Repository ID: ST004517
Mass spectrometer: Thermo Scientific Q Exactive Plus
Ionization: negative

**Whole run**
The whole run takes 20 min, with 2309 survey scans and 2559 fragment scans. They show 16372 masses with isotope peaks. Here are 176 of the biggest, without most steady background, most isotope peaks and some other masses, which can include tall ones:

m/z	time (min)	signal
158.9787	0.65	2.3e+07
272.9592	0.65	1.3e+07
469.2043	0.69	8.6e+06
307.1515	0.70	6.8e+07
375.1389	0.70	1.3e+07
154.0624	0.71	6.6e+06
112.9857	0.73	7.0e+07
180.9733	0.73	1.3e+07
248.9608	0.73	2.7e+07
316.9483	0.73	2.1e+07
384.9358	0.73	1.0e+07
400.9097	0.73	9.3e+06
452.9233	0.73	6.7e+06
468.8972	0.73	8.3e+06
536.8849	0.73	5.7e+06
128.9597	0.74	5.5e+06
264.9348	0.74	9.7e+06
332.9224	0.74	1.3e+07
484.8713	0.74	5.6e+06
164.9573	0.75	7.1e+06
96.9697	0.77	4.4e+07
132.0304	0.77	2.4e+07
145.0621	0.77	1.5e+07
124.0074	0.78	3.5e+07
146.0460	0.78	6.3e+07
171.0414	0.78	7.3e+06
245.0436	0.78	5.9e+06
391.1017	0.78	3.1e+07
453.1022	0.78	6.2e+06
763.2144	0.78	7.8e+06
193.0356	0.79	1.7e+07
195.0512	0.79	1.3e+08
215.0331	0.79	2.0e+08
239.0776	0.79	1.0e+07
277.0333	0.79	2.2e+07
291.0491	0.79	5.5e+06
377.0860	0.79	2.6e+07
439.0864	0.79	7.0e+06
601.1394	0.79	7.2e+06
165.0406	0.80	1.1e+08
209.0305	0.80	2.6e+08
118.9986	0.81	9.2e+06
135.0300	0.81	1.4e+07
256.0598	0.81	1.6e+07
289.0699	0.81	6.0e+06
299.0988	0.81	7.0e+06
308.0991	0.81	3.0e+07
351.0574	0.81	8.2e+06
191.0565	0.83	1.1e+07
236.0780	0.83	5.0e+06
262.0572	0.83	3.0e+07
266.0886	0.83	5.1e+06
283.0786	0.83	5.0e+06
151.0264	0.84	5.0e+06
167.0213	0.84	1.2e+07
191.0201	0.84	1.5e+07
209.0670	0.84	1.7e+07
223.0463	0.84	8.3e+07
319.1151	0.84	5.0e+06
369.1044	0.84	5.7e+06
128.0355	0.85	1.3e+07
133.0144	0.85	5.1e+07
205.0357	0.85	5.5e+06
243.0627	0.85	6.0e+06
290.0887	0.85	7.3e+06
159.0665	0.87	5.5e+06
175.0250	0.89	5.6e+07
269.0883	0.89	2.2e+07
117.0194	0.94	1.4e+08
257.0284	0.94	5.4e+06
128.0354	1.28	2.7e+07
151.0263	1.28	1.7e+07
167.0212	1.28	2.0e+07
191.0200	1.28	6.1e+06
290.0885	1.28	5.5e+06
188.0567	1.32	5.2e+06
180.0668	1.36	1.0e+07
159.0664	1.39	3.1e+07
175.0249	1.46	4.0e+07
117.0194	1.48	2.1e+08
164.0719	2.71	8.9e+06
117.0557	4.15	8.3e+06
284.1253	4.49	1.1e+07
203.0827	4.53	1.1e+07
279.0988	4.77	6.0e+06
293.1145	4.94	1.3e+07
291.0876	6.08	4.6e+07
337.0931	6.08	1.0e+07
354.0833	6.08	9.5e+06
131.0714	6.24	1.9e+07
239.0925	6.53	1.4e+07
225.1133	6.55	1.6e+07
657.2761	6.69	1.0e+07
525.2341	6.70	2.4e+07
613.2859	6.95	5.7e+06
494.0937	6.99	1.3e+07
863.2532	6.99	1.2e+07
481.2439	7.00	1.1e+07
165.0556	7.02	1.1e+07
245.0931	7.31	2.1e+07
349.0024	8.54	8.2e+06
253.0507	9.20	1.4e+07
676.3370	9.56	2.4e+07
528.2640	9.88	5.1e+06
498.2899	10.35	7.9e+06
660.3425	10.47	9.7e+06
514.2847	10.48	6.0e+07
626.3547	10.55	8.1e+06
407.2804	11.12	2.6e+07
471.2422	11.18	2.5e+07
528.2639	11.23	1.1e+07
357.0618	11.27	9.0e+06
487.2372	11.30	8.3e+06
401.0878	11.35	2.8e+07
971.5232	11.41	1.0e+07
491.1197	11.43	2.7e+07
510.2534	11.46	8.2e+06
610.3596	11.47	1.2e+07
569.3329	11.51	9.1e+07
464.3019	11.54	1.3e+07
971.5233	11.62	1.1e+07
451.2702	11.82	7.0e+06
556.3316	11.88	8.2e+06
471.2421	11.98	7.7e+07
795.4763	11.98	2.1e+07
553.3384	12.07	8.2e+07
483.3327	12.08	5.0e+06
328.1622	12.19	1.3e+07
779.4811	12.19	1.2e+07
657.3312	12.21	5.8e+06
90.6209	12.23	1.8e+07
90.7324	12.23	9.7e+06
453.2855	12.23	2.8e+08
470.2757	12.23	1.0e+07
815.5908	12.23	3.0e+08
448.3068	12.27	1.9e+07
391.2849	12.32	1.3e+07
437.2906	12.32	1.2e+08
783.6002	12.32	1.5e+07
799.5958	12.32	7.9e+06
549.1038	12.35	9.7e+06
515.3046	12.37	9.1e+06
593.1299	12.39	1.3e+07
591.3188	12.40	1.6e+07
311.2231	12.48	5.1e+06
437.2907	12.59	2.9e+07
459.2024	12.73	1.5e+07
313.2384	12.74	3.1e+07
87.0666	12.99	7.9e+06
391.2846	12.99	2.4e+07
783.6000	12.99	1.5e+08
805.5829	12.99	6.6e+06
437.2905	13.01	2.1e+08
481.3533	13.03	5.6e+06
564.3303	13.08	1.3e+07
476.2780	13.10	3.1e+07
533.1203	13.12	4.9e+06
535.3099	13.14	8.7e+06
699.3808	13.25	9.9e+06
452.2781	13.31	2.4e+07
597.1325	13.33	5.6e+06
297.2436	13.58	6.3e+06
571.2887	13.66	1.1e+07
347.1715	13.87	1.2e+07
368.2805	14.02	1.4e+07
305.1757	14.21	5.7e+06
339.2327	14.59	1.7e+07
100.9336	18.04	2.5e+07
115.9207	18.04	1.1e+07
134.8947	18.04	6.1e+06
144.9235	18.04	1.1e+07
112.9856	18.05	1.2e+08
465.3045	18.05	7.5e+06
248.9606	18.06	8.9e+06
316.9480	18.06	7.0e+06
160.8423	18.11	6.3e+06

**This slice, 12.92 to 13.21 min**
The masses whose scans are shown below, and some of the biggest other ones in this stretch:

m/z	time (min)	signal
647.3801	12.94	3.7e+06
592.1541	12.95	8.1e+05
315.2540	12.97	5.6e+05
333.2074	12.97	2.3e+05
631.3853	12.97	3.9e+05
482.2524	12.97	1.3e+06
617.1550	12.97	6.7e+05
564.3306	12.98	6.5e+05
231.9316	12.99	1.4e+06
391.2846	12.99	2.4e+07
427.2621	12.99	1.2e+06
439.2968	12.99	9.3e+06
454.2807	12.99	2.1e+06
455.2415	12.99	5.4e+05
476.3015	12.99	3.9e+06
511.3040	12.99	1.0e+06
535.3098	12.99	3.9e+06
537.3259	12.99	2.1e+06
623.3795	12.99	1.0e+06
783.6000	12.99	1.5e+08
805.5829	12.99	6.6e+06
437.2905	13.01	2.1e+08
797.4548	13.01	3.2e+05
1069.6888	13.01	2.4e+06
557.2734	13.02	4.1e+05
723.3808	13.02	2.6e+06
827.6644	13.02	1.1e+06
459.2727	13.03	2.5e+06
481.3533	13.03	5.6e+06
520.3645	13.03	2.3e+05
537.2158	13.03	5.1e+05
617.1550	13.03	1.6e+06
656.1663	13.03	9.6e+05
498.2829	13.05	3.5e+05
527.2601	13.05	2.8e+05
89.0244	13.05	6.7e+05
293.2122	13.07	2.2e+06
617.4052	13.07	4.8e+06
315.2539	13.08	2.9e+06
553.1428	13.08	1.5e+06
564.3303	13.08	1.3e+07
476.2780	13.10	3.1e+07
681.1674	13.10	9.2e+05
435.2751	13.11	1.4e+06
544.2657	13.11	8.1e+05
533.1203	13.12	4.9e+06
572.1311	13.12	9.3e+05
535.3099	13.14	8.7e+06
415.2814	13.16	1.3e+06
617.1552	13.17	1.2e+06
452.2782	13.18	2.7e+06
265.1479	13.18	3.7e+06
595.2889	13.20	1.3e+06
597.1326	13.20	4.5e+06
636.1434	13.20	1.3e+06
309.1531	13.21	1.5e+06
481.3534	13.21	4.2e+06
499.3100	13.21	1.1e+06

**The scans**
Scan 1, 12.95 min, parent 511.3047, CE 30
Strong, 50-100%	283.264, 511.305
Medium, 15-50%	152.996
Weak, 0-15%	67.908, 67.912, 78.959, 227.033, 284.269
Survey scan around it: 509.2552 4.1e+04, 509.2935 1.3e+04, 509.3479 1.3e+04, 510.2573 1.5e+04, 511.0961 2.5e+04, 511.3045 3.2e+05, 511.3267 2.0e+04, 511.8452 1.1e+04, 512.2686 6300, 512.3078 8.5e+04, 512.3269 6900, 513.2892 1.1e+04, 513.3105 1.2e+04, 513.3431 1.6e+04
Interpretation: Level 3: LPG 18:0 | C24H49O9P | [M-H]-.
Assigned peaks: 78.959 O3P- | 152.996 C3H6O5P- | 227.033 C6H12O7P- | 283.264 C18H35O2- | 511.305 C24H48O9P- precursor

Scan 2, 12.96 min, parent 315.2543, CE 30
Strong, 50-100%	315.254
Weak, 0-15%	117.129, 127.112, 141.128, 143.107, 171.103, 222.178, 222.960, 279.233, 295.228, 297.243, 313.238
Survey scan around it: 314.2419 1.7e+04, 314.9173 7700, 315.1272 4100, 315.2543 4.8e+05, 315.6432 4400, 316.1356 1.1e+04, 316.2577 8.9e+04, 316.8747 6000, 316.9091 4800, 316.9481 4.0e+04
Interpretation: [M-H]- of C18H36O4. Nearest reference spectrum 9,10-Dihydroxystearic acid, C(O)(CCCCCCCC)C(O)CCCCCCCC(=O)O; the fit is partial, so an isomer is as likely. Shorthand FA 18:0;O2. Branching and double-bond position are not determined by this spectrum.
Assigned peaks: 127.112 C8H15O- | 141.128 C9H17O- | 171.103 C9H15O3- | 279.233 C18H31O2- loss of 2 H2O | 297.243 C18H33O3- loss of H2O | 315.254 C18H35O4- precursor

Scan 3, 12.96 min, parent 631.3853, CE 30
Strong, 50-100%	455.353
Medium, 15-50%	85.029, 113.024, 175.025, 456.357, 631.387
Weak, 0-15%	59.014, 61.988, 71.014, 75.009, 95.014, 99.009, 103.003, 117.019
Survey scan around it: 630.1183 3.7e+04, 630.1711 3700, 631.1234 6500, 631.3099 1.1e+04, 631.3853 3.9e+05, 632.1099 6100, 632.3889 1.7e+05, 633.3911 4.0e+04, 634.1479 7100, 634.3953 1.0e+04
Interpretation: The ion is C36H55O9-. Estimated probability 0.99.
Assigned peaks: 59.014 C2H3O2- | 71.014 C3H3O2- | 85.029 C4H5O2- | 95.014 C5H3O2- | 99.009 C4H3O3- | 113.024 C5H5O3- | 175.025 C6H7O6- | 455.353 C30H47O3- | 631.387 C36H55O9- precursor

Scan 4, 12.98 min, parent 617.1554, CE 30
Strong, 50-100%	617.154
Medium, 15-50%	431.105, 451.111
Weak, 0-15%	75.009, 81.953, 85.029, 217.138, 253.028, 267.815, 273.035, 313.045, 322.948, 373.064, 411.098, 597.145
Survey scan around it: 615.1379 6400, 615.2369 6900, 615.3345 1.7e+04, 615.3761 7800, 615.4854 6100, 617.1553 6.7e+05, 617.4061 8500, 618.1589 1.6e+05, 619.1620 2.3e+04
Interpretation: No formula scored well. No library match.

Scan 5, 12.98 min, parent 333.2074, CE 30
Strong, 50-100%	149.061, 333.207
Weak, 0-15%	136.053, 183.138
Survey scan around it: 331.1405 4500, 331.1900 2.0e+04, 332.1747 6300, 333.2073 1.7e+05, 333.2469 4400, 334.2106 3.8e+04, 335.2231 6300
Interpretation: Tentatively 7'-Carboxy-gamma-chromanol, Cc1c(O)cc2c(c1C)OC(C)(CCCC(C)CCC(=O)O)CC2 (C20H30O4, [M-H]-). Estimated probability 0.56.
Assigned peaks: 136.053 C8H8O2-• | 149.061 C9H9O2- | 183.138 C11H19O2- | 333.207 C20H29O4- precursor
Possible structures for C20H30O4 [M-H]- (probability): 7'-Carboxy-gamma-chromanol, Cc1c(O)cc2c(c1C)OC(C)(CCCC(C)CCC(=O)O)CC2 (56%) | other (44%)

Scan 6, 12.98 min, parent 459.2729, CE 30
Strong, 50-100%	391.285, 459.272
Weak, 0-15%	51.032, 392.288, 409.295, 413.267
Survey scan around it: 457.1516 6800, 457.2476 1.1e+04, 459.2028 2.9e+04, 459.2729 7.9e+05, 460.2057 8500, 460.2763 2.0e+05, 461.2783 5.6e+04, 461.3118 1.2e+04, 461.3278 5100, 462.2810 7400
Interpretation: The ion is C25H40NaO6-. This ion alone may not settle the call. Estimated probability 0.98.
Assigned peaks: 391.285 C24H39O4- loss of CHNaO2 | 459.272 C25H40NaO6- precursor

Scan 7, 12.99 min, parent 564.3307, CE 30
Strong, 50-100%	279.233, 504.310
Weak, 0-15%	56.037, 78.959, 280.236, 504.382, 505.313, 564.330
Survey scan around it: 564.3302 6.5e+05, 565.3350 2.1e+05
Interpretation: LPC 18:2, C26H50NO7P, [M+HCOO]-; lysophosphatidylcholine by its class-specific fragments.
Assigned peaks: 279.233 C18H31O2- | 504.310 C25H47NO7P- loss of C2H4O2 | 564.330 C27H51NO9P- precursor

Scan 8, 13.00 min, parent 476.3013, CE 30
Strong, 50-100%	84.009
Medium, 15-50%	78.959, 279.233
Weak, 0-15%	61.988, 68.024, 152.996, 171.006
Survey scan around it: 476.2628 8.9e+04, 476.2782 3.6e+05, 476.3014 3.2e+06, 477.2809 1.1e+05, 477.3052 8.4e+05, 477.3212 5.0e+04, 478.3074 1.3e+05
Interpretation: No formula scored well. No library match.

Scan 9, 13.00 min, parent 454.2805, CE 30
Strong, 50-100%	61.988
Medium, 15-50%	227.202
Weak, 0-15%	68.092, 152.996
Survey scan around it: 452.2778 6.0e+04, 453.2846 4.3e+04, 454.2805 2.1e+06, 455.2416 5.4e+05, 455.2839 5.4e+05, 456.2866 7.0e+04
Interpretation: Best ion formula, uncertain: C24H40NO7-. This scan alone may not settle the call. Estimated probability 0.80.
Assigned peaks: 227.202 C14H27O2-

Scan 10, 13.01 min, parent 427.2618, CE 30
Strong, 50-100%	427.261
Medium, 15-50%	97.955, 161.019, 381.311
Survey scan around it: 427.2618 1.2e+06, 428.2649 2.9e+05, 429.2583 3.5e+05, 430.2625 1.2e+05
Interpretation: The ion is C24H40ClO4-. This ion alone may not settle the call.

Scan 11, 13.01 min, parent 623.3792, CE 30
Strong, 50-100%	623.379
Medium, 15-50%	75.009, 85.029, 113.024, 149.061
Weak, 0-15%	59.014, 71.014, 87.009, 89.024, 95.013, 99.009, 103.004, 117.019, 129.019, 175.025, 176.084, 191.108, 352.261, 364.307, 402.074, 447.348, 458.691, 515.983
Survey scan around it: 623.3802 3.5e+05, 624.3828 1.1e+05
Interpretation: Ion C34H55O10-, likely [M-H]- of C34H56O10; structure open. Estimated probability 0.93.
Assigned peaks: 59.014 C2H3O2- | 71.014 C3H3O2- | 75.009 C2H3O3- | 85.029 C4H5O2- | 87.009 C3H3O3- | 89.024 C3H5O3- | 95.013 C5H3O2- | 99.009 C4H3O3- | 103.004 C3H3O4- | 113.024 C5H5O3- | 117.019 C4H5O4- | 129.019 C5H5O4- | 149.061 C9H9O2- | 175.025 C6H7O6- | 176.084 C11H12O2-• | 191.108 C12H15O2- | 447.348 C28H47O4- | 623.379 C34H55O10- precursor

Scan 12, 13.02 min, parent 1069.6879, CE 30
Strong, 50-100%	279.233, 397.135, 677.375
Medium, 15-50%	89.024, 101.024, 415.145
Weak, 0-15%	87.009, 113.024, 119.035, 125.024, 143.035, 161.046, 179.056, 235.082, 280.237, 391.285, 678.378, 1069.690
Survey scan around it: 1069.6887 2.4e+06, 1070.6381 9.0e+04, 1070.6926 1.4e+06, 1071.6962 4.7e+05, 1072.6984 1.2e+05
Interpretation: No formula scored well. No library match.

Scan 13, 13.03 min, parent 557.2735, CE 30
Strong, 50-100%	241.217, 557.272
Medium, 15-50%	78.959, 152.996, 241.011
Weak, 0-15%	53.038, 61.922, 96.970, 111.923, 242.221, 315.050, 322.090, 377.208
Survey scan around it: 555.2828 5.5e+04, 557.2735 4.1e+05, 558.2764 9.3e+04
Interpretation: [M-H]- of LPI 15:0, C24H47O12P (rule-based lipid annotation).
Assigned peaks: 78.959 O3P- | 96.970 H2O4P- | 152.996 C3H6O5P- | 241.011 C6H10O8P- | 241.217 C15H29O2- | 557.272 C24H46O12P- precursor

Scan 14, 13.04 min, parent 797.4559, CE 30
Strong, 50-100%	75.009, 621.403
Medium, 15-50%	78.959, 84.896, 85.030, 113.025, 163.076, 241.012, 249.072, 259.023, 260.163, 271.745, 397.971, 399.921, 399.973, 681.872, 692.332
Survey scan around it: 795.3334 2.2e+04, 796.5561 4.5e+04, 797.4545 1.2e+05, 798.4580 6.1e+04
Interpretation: No formula scored well. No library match.

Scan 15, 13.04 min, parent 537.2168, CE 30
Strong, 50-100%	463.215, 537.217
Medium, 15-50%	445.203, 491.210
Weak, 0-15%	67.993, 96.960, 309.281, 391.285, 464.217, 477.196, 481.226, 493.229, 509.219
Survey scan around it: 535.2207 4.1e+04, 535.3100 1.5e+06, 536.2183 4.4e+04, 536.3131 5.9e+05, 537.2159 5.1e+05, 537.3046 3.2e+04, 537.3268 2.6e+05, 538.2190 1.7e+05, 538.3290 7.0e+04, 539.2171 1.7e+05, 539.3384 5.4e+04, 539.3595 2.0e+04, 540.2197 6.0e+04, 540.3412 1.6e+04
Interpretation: Precursor loses CH2O2 to 491.210, C2H2O3 to 463.215. No formula scored well. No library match.

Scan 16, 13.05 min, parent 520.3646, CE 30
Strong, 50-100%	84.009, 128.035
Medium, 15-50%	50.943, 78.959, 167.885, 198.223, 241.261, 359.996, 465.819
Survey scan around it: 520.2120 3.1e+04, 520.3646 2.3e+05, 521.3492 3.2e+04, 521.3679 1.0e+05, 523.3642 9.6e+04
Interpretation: No formula scored well. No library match.

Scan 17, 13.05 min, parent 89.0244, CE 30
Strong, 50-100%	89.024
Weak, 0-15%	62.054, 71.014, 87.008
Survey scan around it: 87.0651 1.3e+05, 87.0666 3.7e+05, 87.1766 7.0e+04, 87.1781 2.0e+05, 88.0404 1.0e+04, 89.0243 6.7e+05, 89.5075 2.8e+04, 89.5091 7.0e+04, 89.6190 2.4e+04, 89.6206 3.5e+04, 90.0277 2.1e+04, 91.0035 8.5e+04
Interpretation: Ion C3H5O3-, likely [M-H]- of C3H6O3; structure open.

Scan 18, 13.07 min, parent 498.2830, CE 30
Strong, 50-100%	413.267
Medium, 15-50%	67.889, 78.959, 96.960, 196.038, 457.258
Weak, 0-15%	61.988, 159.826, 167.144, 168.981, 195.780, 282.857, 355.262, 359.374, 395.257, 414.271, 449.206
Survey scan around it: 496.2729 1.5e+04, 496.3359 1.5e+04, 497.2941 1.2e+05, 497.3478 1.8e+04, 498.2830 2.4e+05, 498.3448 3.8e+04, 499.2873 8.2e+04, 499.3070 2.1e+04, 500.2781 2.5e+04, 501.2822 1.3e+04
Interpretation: Best ion formula, uncertain: C22H45NO9P-. This scan alone may not settle the call. Estimated probability 0.70.
Assigned peaks: 78.959 O3P- | 196.038 C5H11NO5P- | 395.257 C19H40O6P- | 413.267 C19H42O7P- loss of C3H3NO2 | 457.258 C20H42O9P- loss of C2H3N

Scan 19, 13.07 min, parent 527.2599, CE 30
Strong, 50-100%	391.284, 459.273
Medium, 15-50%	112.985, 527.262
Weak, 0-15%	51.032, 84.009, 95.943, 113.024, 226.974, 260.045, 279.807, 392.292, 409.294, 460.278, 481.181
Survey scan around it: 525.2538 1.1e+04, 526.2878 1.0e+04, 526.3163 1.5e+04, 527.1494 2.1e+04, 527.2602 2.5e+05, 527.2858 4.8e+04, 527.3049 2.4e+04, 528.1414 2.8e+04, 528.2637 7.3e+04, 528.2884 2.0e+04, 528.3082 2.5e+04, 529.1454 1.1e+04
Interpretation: No formula scored well. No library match.

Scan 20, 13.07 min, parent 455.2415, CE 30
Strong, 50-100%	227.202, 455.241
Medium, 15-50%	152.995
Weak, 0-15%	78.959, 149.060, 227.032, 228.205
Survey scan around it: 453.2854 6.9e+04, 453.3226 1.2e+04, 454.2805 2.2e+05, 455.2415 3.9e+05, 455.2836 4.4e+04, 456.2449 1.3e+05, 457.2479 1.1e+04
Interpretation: [M-H]- of LPG 14:0, C20H41O9P (rule-based lipid annotation).
Assigned peaks: 78.959 O3P- | 152.995 C3H6O5P- | 227.032 C6H12O7P- | 227.202 C14H27O2- | 455.241 C20H40O9P- precursor

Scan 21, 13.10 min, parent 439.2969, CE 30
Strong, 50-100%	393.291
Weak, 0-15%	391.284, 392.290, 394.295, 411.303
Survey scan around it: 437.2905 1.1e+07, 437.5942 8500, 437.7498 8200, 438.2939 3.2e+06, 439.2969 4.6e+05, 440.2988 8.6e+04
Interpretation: Precursor loses CH2O2 to 393.291. Tentative formulas, best first: C27H39N2O3-, score 0.52. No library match.

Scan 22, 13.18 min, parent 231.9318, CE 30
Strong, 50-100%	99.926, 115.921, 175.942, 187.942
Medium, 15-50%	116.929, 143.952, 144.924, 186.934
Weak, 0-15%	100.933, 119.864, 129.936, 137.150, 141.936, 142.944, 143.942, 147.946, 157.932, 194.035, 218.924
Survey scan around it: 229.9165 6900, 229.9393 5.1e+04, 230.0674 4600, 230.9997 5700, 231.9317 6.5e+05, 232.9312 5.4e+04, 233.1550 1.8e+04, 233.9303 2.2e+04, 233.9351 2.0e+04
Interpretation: Likely inorganic or metal-containing ion. Estimated probability 0.80.

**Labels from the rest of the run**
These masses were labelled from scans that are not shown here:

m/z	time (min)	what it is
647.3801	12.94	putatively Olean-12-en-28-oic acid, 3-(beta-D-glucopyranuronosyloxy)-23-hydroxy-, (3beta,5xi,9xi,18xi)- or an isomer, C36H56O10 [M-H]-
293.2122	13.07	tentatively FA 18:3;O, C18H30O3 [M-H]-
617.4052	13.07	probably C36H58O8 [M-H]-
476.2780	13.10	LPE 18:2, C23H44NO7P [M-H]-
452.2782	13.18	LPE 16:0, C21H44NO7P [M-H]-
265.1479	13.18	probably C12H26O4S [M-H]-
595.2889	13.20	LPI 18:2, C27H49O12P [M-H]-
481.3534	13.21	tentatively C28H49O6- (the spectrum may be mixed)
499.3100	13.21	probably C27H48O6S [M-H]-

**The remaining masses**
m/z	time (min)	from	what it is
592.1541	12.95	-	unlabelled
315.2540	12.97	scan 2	tentatively 9,10-Dihydroxystearic acid or an isomer, C18H36O4 [M-H]-
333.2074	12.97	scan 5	tentatively 7'-Carboxy-gamma-chromanol, C20H30O4 [M-H]-
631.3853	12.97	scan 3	C36H55O9-
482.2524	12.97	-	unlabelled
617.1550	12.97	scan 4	unlabelled
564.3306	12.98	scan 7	LPC 18:2, C26H50NO7P [M+HCOO]-
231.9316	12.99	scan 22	probably an inorganic or metal-containing ion
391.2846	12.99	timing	probably [M-H]- of the molecule that gives 427.2621 (C24H40O4)
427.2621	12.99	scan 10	probably C24H40ClO4-, which with 391.2846, 437.2905 and 454.2807 fits [M+Cl]- of C24H40O4
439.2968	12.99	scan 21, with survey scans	probably an isotope peak of 437.2905
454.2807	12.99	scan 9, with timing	probably [M+NO3]- of the molecule that gives 427.2621 (C24H40O4)
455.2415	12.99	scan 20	LPG 14:0, C20H41O9P [M-H]-
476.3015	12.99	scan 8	unlabelled
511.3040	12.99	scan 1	LPG 18:0, C24H49O9P [M-H]-
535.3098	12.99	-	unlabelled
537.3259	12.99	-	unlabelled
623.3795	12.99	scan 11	probably C34H56O10 [M-H]-
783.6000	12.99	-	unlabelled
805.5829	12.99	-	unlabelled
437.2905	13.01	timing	probably [M+HCOO]- of the molecule that gives 427.2621 (C24H40O4)
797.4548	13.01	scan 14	unlabelled
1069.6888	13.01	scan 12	unlabelled
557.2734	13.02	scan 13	LPI 15:0, C24H47O12P [M-H]-
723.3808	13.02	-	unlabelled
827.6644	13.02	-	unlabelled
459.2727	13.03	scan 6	probably C25H40NaO6-
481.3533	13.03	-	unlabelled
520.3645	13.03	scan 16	unlabelled
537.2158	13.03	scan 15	unlabelled
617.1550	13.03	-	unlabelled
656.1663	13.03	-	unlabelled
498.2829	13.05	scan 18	tentatively C22H45NO9P-
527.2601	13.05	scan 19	unlabelled
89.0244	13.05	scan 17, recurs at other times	probably C3H6O3 [M-H]- (perhaps background, or a peak's tail)
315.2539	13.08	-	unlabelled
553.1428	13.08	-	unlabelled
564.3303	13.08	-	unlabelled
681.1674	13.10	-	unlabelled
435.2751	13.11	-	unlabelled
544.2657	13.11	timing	probably [M-H+HCOONa]- of the molecule that gives 476.2780 (LPE 18:2)
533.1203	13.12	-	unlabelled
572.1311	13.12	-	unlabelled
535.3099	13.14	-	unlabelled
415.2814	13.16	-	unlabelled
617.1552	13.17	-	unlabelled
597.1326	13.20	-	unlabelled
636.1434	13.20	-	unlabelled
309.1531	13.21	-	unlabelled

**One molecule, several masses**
- At 12.99 min, 4 masses probably come from one molecule, C24H40O4: 427.2621 [M+Cl]-, 391.2846 [M-H]-, 437.2905 [M+HCOO]- and 454.2807 [M+NO3]-.
- At 13.10 min, 2 masses probably come from one molecule, LPE 18:2 (C23H44NO7P): 476.2780 [M-H]- and 544.2657 [M-H+HCOONa]-.